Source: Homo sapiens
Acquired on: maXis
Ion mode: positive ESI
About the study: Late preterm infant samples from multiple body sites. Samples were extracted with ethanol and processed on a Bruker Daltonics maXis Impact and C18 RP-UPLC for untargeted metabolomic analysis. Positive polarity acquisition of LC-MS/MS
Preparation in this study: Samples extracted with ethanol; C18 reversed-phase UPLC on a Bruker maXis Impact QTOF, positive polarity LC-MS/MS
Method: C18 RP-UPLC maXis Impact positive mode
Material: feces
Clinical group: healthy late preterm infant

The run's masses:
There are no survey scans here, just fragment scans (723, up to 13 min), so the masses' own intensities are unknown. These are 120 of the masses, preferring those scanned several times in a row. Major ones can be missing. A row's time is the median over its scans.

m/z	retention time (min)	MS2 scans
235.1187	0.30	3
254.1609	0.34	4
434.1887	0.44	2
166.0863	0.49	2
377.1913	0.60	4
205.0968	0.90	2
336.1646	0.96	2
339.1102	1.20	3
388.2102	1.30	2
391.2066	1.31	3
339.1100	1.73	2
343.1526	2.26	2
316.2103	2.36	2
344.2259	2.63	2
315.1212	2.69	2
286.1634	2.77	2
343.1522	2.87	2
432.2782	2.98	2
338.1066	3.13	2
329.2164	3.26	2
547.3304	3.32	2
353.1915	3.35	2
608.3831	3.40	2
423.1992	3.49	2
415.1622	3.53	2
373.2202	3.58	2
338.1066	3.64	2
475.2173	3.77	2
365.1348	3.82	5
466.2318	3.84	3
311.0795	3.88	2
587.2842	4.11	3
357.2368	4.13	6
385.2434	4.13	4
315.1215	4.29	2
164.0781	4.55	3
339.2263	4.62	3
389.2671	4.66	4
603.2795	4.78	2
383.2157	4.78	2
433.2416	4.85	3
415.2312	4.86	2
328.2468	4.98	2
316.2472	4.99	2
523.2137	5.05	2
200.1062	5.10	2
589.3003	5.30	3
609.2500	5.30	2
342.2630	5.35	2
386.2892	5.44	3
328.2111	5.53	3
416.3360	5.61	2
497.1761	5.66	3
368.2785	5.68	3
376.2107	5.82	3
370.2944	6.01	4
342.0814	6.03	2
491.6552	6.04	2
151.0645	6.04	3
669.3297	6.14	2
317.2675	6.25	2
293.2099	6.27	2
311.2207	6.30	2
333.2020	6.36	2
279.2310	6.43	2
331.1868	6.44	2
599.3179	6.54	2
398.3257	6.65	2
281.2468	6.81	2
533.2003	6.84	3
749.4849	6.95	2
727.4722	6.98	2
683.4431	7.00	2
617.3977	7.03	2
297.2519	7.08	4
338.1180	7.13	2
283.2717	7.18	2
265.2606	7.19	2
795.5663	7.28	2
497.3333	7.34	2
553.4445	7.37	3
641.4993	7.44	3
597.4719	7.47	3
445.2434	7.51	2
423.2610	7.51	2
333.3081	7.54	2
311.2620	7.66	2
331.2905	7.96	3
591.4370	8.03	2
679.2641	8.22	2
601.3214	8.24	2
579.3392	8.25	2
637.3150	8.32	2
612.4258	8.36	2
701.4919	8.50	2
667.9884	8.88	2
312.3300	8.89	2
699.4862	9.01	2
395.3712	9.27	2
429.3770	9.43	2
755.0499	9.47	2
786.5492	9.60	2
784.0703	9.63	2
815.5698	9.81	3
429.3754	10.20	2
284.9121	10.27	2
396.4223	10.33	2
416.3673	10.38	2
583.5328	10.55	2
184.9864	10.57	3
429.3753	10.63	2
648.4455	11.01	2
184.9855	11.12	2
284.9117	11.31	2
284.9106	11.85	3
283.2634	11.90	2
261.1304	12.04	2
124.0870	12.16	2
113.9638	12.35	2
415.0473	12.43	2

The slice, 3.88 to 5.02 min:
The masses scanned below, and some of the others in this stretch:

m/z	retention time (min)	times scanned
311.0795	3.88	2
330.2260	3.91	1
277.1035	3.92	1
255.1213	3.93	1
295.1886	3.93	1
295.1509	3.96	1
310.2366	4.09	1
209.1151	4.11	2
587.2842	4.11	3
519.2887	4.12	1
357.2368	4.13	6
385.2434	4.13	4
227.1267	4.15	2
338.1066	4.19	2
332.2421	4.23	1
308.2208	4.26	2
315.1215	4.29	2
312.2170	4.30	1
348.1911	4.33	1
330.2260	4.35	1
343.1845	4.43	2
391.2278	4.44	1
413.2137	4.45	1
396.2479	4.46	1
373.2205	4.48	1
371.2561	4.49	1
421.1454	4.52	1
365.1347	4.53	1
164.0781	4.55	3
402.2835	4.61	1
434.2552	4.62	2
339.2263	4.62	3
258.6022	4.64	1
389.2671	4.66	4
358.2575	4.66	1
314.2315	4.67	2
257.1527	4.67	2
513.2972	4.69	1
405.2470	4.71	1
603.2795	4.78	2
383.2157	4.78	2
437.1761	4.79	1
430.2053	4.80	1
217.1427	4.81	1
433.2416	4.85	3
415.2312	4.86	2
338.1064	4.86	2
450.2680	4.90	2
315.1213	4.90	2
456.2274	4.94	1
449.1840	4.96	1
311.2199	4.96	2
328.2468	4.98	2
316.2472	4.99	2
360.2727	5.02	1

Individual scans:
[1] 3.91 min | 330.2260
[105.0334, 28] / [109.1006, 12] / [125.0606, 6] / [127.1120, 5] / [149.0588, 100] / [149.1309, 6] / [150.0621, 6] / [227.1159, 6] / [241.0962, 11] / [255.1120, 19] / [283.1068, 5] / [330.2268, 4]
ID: Tentative composition C17H32NO5+. This scan alone may not settle the call. Confidence 0.83.
Peak assignments: 105.0334 = C7H5O+; 109.1006 = C8H13+; 125.0606 = C7H9O2+; 127.1120 = C8H15O+; 149.0588 = C9H9O2+; 149.1309 = C11H17+; 330.2268 = C17H32NO5+ precursor

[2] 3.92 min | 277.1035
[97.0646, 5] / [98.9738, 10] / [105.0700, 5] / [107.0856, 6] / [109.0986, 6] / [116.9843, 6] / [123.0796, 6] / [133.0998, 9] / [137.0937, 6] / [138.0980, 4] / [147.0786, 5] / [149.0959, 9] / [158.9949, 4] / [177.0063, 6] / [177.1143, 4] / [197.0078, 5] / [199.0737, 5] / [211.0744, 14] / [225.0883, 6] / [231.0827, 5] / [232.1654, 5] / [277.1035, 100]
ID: Tentative composition C13H18NaO5+.

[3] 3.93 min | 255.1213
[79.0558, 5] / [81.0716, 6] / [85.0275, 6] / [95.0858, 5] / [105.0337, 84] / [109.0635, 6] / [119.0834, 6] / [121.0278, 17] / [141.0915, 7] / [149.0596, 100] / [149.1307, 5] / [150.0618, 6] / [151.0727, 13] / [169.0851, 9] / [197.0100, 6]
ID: [M+H]+ of C13H18O5, probably 2-[2-(2-hydroxyethoxy)ethoxy]ethyl benzoate, O=C(OCCOCCOCCO)c1ccccc1. Confidence 0.76.
Peak assignments: 85.0275 = C4H5O2+; 95.0858 = C7H11+; 105.0337 = C7H5O+ benzoyl; 109.0635 = C7H9O+; 121.0278 = C7H5O2+ (piece *OC(=O)c1ccccc1); 141.0915 = C8H13O2+; 149.0596 = C9H9O2+ (piece *CCOC(=O)c1ccccc1); 169.0851 = C9H13O3+ (loss of C4H6O2)
Ranked candidates for C13H18O5 [M+H]+: 2-[2-(2-hydroxyethoxy)ethoxy]ethyl benzoate, O=C(OCCOCCOCCO)c1ccccc1 0.76; other 0.24

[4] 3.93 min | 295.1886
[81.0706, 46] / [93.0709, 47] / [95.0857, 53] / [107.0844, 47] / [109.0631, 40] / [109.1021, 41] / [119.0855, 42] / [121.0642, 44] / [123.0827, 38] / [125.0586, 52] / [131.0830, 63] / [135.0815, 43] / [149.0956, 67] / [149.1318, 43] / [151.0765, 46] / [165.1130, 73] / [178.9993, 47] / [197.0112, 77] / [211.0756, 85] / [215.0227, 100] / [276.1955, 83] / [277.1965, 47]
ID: Tentative composition C17H27O4+.

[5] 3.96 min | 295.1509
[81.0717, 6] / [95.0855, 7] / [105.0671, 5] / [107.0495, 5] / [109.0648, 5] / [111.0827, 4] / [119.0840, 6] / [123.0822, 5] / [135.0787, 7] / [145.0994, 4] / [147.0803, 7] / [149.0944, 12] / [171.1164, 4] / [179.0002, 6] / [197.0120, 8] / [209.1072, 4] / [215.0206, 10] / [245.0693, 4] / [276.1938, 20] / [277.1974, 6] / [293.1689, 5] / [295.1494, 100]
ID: Mass differences fit C6H10O4 to 149.0944. Low-mass fragments fit 171.1164 C13H15+, 95.0855 C7H11+.

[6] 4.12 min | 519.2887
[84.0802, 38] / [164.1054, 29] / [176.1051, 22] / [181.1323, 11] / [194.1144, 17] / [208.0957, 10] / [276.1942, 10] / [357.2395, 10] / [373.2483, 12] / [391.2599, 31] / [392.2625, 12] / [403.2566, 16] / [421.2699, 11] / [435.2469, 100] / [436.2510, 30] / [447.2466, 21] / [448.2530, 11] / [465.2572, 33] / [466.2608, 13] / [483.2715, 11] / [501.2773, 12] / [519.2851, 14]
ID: Tentative composition C24H43N2O10+. Confidence 0.69.
Peak assignments: 84.0802 = C5H10N+; 164.1054 = C10H14NO+; 181.1323 = C10H17N2O+; 208.0957 = C11H14NO3+; 276.1942 = C17H26NO2+; 357.2395 = C18H33N2O5+; 373.2483 = C22H33N2O3+; 391.2599 = C22H35N2O4+; 403.2566 = C23H35N2O4+; 421.2699 = C23H37N2O5+; 435.2469 = C23H35N2O6+; 447.2466 = C24H35N2O6+; 448.2530 = C21H38NO9+ (loss of C3H5NO); 465.2572 = C24H37N2O7+ (loss of 3 H2O); 483.2715 = C24H39N2O8+ (loss of 2 H2O); 501.2773 = C24H41N2O9+ (loss of H2O); 519.2851 = C24H43N2O10+ precursor

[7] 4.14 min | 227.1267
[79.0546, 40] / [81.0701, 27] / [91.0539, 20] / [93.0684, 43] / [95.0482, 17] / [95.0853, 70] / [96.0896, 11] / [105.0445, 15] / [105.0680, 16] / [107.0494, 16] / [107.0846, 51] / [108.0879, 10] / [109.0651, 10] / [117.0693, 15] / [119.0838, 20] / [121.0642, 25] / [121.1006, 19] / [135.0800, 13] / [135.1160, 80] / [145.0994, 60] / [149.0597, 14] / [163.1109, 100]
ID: Likely formula C12H18O4 ([M+H]+, ion C12H19O4+). This scan alone may not settle the call. Confidence 0.85.
Peak assignments: 79.0546 = C6H7+; 81.0701 = C6H9+; 91.0539 = C7H7+; 93.0684 = C7H9+; 95.0482 = C6H7O+; 95.0853 = C7H11+; 107.0494 = C7H7O+; 107.0846 = C8H11+; 109.0651 = C7H9O+; 117.0693 = C9H9+; 121.0642 = C8H9O+; 121.1006 = C9H13+; 135.0800 = C9H11O+ (loss of C3H8O3); 135.1160 = C10H15+ (loss of C2H4O4); 149.0597 = C9H9O2+; 163.1109 = C11H15O+ (loss of CH2O2 + H2O)

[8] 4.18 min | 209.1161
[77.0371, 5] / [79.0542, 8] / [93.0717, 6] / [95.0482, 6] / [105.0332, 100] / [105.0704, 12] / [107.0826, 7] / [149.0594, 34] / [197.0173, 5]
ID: Likely formula C12H16O3 ([M+H]+, ion C12H17O3+). This scan alone may not settle the call. Confidence 0.87.
Peak assignments: 79.0542 = C6H7+; 95.0482 = C6H7O+; 105.0332 = C7H5O+; 105.0704 = C8H9+; 149.0594 = C9H9O2+ (loss of C3H8O)
Ranked candidates for C12H16O3 [M+H]+: 2-propoxyethyl benzoate, CCCOCCOC(=O)c1ccccc1 0.27; 2-propan-2-yloxyethyl benzoate, CC(C)OCCOC(=O)c1ccccc1 0.07; other 0.66

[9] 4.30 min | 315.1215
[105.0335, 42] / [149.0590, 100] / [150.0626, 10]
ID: Tentatively Diethylene glycol dibenzoate, O=C(OCCOCCOC(=O)c1ccccc1)c1ccccc1 (C18H18O5, [M+H]+). Confidence 0.56.
Peak assignments: 105.0335 = C7H5O+; 149.0590 = C9H9O2+
Ranked candidates for C18H18O5 [M+H]+: Diethylene glycol dibenzoate, O=C(OCCOCCOC(=O)c1ccccc1)c1ccccc1 0.56; other 0.44

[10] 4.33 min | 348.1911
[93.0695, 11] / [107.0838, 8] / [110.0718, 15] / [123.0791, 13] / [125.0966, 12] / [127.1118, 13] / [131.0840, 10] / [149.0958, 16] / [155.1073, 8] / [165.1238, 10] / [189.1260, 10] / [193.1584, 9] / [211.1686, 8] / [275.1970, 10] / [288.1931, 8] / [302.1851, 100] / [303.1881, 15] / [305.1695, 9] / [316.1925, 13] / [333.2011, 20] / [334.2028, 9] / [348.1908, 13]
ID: Likely formula C18H25N3O4 ([M+H]+, ion C18H26N3O4+). Confidence 0.80.
Peak assignments: 93.0695 = C7H9+; 110.0718 = C5H8N3+; 125.0966 = C8H13O+; 127.1118 = C8H15O+; 131.0840 = C10H11+; 149.0958 = C10H13O+; 155.1073 = C9H15O2+; 165.1238 = C6H17N2O3+; 189.1260 = C13H17O+; 193.1584 = C13H21O+; 211.1686 = C13H23O2+; 302.1851 = C17H24N3O2+ (loss of CH2O2); 348.1908 = C18H26N3O4+ precursor

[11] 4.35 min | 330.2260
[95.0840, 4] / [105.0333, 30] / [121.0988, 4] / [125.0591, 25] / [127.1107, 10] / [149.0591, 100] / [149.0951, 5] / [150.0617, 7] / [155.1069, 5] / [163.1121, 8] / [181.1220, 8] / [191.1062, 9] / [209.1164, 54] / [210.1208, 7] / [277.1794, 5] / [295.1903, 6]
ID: Likely formula C17H28O5 ([M+NH4]+, ion C17H32NO5+). This scan alone may not settle the call. Confidence 0.76.
Peak assignments: 105.0333 = C7H5O+; 125.0591 = C7H9O2+; 127.1107 = C8H15O+; 149.0591 = C9H9O2+; 149.0951 = C10H13O+; 155.1069 = C9H15O2+; 163.1121 = C11H15O+; 181.1220 = C11H17O2+; 277.1794 = C17H25O3+ (loss of 2 H2O + NH3); 295.1903 = C17H27O4+ (loss of H2O + NH3)

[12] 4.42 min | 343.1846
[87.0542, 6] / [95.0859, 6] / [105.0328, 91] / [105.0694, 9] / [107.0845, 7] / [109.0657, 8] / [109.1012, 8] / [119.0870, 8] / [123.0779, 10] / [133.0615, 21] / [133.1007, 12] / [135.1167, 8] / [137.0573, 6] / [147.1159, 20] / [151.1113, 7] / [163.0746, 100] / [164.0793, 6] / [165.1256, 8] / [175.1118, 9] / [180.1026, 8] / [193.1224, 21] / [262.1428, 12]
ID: Low-mass fragments fit 135.1167 C10H15+, 133.1007 C10H13+, 109.1012 C8H13+, 109.0657 C7H9O+, 105.0694 C8H9+, 95.0859 C7H11+, 87.0542 C3H7N2O+.

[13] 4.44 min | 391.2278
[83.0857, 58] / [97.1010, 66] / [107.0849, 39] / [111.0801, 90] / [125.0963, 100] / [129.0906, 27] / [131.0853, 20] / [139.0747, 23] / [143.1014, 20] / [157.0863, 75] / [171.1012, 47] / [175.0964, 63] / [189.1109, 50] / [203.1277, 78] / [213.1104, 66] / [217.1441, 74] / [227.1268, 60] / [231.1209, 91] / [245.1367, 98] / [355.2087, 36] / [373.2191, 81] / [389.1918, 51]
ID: Tentative composition C19H35O8+.
Peak assignments: 83.0857 = C6H11+; 97.1010 = C7H13+; 107.0849 = C8H11+; 111.0801 = C7H11O+; 125.0963 = C8H13O+; 129.0906 = C7H13O2+; 131.0853 = C10H11+; 139.0747 = C8H11O2+; 157.0863 = C8H13O3+; 171.1012 = C9H15O3+; 175.0964 = C8H15O4+; 189.1109 = C9H17O4+; 203.1277 = C10H19O4+; 213.1104 = C11H17O4+; 217.1441 = C11H21O4+; 227.1268 = C12H19O4+; 231.1209 = C11H19O5+; 245.1367 = C12H21O5+; 355.2087 = C19H31O6+ (loss of 2 H2O); 373.2191 = C19H33O7+ (loss of H2O)

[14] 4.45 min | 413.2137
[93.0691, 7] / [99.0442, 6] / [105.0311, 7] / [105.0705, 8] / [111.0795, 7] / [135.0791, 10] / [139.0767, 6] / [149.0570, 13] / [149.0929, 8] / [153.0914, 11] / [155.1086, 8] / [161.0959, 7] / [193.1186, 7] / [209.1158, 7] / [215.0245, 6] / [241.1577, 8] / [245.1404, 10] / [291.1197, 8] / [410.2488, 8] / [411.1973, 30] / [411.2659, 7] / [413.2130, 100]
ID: Tentative composition C21H33O8+. This scan alone may not settle the call.

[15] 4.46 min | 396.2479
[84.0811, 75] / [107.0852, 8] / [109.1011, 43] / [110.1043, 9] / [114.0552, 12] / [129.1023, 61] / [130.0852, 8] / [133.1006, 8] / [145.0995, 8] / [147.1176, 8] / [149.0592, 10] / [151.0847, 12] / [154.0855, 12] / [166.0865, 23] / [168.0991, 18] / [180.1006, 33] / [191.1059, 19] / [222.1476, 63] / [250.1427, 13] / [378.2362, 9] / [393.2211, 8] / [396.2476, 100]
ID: Likely formula C20H33N3O5 ([M+H]+, ion C20H34N3O5+). Confidence 0.83. Likely class: Carboxylic acids and derivatives.
Peak assignments: 84.0811 = C5H10N+; 107.0852 = C8H11+; 109.1011 = C8H13+; 114.0552 = C5H8NO2+; 129.1023 = C6H13N2O+; 130.0852 = C6H12NO2+; 133.1006 = C10H13+; 147.1176 = C11H15+; 149.0592 = C9H9O2+; 154.0855 = C8H12NO2+; 166.0865 = C9H12NO2+; 180.1006 = C10H14NO2+; 191.1059 = C12H15O2+; 222.1476 = C13H20NO2+; 250.1427 = C14H20NO3+; 378.2362 = C20H32N3O4+ (loss of H2O); 396.2476 = C20H34N3O5+ precursor

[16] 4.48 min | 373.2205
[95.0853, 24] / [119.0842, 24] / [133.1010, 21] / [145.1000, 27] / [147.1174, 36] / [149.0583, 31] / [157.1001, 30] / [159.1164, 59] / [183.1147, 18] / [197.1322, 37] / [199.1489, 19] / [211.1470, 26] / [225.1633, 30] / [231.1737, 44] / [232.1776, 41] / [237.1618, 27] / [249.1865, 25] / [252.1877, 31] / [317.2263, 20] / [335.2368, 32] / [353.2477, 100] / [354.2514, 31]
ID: Low-mass fragments fit 159.1164 C12H15+, 147.1174 C11H15+, 133.1010 C10H13+, 95.0853 C7H11+.

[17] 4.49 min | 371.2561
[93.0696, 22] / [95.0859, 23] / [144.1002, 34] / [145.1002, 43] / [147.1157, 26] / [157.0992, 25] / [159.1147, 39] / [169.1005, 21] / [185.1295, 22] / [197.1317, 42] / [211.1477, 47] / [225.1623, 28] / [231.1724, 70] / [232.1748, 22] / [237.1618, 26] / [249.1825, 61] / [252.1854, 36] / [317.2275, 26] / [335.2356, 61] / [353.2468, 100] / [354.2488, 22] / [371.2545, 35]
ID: Mass differences fit H2O to 353.2468, 2 H2O to 335.2356. Low-mass fragments fit 169.1005 C13H13+, 95.0859 C7H11+, 93.0696 C7H9+.

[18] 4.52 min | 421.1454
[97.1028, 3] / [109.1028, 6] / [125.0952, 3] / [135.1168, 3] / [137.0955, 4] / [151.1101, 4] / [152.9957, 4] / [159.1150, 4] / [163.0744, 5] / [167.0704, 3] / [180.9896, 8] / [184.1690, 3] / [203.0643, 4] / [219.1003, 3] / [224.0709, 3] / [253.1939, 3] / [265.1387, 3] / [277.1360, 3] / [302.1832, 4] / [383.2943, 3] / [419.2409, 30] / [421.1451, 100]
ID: Tentative composition C19H26NaO9+. This scan alone may not settle the call.

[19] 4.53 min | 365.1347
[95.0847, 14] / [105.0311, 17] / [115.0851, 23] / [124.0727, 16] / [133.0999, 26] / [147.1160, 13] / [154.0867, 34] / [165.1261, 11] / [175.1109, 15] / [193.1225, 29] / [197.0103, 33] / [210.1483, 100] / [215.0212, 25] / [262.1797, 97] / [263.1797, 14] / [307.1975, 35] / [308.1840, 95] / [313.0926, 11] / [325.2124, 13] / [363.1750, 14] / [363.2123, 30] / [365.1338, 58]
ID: Tentative composition C20H22NaO5+. This scan alone may not settle the call. Much of the strong signal is not assigned to this ion.

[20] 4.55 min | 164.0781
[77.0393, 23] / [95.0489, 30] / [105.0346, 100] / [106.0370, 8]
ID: Composition C10H11O2+; not identified further. What was isolated is the M+1 isotope of that ion.

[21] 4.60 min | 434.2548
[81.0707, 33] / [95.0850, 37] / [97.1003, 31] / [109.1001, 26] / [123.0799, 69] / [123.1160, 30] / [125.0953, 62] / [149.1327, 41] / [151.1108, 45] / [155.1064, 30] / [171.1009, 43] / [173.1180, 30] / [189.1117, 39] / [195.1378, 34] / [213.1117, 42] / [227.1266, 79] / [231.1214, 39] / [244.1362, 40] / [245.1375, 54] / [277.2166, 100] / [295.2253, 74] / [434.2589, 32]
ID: Likely formula C21H39NO6S ([M+H]+, ion C21H40NO6S+). This scan alone may not settle the call. Confidence 0.73.
Peak assignments: 81.0707 = C6H9+; 95.0850 = C7H11+; 97.1003 = C7H13+; 109.1001 = C8H13+; 123.0799 = C8H11O+; 123.1160 = C9H15+; 125.0953 = C8H13O+; 149.1327 = C11H17+; 151.1108 = C10H15O+; 155.1064 = C9H15O2+; 171.1009 = C9H15O3+; 173.1180 = C9H17O3+; 189.1117 = C9H17O4+; 195.1378 = C12H19O2+; 213.1117 = C11H17O4+; 227.1266 = C12H19O4+; 244.1362 = C12H22NO2S+; 245.1375 = C12H21O5+; 277.2166 = C18H29O2+; 295.2253 = C18H31O3+; 434.2589 = C21H40NO6S+ precursor

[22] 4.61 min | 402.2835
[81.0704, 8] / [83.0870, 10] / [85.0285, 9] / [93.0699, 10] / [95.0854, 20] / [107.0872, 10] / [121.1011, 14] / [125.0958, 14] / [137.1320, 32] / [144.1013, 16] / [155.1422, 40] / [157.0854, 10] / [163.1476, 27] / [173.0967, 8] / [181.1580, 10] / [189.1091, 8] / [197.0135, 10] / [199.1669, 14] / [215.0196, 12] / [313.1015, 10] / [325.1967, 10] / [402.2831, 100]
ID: Tentative composition C21H40NO6+. Confidence 0.52.
Peak assignments: 81.0704 = C6H9+; 85.0285 = C4H5O2+; 93.0699 = C7H9+; 95.0854 = C7H11+; 121.1011 = C9H13+; 125.0958 = C8H13O+; 137.1320 = C10H17+; 144.1013 = C7H14NO2+; 155.1422 = C10H19O+; 157.0854 = C8H13O3+; 163.1476 = C12H19+; 173.0967 = C12H13O+; 181.1580 = C12H21O+; 402.2831 = C21H40NO6+ precursor

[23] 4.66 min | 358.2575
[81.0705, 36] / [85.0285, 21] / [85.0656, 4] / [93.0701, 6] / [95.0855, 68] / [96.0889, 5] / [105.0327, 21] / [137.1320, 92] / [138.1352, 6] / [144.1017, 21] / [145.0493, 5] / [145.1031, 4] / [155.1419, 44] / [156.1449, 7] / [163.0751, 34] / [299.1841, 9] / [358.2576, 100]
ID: Likely formula C19H35NO5 ([M+H]+, ion C19H36NO5+). Confidence 0.77.
Peak assignments: 81.0705 = C6H9+; 85.0285 = C4H5O2+; 85.0656 = C5H9O+; 93.0701 = C7H9+; 95.0855 = C7H11+; 105.0327 = C7H5O+; 137.1320 = C10H17+; 144.1017 = C7H14NO2+; 145.0493 = C6H9O4+; 155.1419 = C10H19O+; 163.0751 = C10H11O2+; 299.1841 = C16H27O5+ (loss of C3H9N); 358.2576 = C19H36NO5+ precursor

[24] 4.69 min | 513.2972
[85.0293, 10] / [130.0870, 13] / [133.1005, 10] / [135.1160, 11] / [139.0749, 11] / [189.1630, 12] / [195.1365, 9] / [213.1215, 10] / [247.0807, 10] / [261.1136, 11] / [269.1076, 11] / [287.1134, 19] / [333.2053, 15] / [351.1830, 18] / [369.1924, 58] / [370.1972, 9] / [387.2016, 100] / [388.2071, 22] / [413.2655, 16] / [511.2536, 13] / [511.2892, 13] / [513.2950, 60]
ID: Low-mass fragments fit 133.1005 C10H13+, 130.0870 C6H12NO2+, 85.0293 C4H5O2+.

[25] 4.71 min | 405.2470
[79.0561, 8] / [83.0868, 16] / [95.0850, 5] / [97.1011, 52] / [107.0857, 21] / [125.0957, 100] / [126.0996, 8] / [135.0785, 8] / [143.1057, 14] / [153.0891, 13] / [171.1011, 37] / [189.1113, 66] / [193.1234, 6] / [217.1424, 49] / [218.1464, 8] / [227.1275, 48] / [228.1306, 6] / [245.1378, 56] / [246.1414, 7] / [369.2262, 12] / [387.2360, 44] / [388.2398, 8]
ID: Tentative composition C20H37O8+.
Peak assignments: 95.0850 = C7H11+; 97.1011 = C7H13+; 107.0857 = C8H11+; 125.0957 = C8H13O+; 143.1057 = C8H15O2+; 171.1011 = C9H15O3+; 189.1113 = C9H17O4+; 193.1234 = C12H17O2+; 217.1424 = C11H21O4+; 227.1275 = C12H19O4+; 245.1378 = C12H21O5+; 369.2262 = C20H33O6+ (loss of 2 H2O); 387.2360 = C20H35O7+ (loss of H2O)

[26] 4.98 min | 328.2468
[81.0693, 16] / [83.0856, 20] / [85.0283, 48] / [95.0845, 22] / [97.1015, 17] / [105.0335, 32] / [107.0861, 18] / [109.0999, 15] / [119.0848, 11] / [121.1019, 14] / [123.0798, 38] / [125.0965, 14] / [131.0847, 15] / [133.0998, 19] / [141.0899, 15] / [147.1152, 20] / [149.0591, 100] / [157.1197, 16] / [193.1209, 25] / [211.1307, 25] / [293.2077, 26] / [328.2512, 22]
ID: Tentative composition C18H34NO4+. Confidence 0.77.
Peak assignments: 81.0693 = C6H9+; 83.0856 = C6H11+; 85.0283 = C4H5O2+; 95.0845 = C7H11+; 97.1015 = C7H13+; 105.0335 = C7H5O+; 107.0861 = C8H11+; 109.0999 = C8H13+; 119.0848 = C9H11+; 121.1019 = C9H13+; 123.0798 = C8H11O+; 125.0965 = C8H13O+; 131.0847 = C10H11+; 133.0998 = C10H13+; 141.0899 = C8H13O2+; 147.1152 = C11H15+; 149.0591 = C9H9O2+; 211.1307 = C12H19O3+; 328.2512 = C18H34NO4+ precursor

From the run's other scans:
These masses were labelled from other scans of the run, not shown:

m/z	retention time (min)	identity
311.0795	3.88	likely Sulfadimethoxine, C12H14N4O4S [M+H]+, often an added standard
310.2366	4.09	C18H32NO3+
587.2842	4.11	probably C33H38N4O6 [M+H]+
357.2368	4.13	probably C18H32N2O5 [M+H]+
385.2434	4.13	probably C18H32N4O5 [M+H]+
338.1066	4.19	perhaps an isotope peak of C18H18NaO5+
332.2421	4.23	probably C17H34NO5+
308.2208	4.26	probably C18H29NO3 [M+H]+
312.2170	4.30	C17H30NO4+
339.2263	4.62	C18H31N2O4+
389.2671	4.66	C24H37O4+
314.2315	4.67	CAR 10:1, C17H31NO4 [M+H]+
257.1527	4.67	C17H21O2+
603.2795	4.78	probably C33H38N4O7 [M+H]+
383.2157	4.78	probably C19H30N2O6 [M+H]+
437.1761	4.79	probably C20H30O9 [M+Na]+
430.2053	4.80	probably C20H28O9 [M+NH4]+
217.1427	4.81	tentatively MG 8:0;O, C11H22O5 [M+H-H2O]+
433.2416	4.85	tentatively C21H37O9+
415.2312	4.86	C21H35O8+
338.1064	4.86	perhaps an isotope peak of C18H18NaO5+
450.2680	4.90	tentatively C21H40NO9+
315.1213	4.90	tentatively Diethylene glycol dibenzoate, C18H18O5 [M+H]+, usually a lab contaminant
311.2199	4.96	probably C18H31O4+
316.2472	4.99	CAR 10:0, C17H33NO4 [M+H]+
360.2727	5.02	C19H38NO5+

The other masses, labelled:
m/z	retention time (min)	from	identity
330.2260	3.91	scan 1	tentatively C17H32NO5+
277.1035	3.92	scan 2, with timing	probably [M+Na]+ of the molecule that gives 255.1213 (likely 2-[2-(2-hydroxyethoxy)ethoxy]ethyl benzoate), usually a lab contaminant
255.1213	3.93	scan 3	likely 2-[2-(2-hydroxyethoxy)ethoxy]ethyl benzoate, C13H18O5 [M+H]+, usually a lab contaminant
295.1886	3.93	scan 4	tentatively C17H27O4+
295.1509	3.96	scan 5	unassigned
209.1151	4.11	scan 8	probably C12H16O3 [M+H]+
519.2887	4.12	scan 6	tentatively C24H43N2O10+
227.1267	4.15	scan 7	probably C12H18O4 [M+H]+
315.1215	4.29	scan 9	tentatively Diethylene glycol dibenzoate, C18H18O5 [M+H]+, usually a lab contaminant
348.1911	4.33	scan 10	probably C18H25N3O4 [M+H]+
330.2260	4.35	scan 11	probably C17H28O5 [M+NH4]+
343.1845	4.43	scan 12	unassigned
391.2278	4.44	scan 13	tentatively C19H35O8+
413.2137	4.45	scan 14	tentatively C21H33O8+
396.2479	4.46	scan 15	probably C20H33N3O5 [M+H]+
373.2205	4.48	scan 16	unassigned
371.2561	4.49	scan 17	unassigned
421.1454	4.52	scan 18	tentatively C19H26NaO9+
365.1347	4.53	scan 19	tentatively C20H22NaO5+ (the spectrum may be mixed)
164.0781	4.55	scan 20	perhaps an isotope peak of C10H11O2+
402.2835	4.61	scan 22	tentatively C21H40NO6+
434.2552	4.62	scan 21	probably C21H39NO6S [M+H]+
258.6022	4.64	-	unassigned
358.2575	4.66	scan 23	probably C19H35NO5 [M+H]+
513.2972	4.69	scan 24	unassigned
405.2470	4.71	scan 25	tentatively C20H37O8+
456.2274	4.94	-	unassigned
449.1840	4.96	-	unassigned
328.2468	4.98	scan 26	tentatively C18H34NO4+

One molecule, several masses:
- At 3.93 min, 2 masses probably come from one molecule, likely 2-[2-(2-hydroxyethoxy)ethoxy]ethyl benzoate (C13H18O5), usually a lab contaminant: 255.1213 [M+H]+ and 277.1035 [M+Na]+.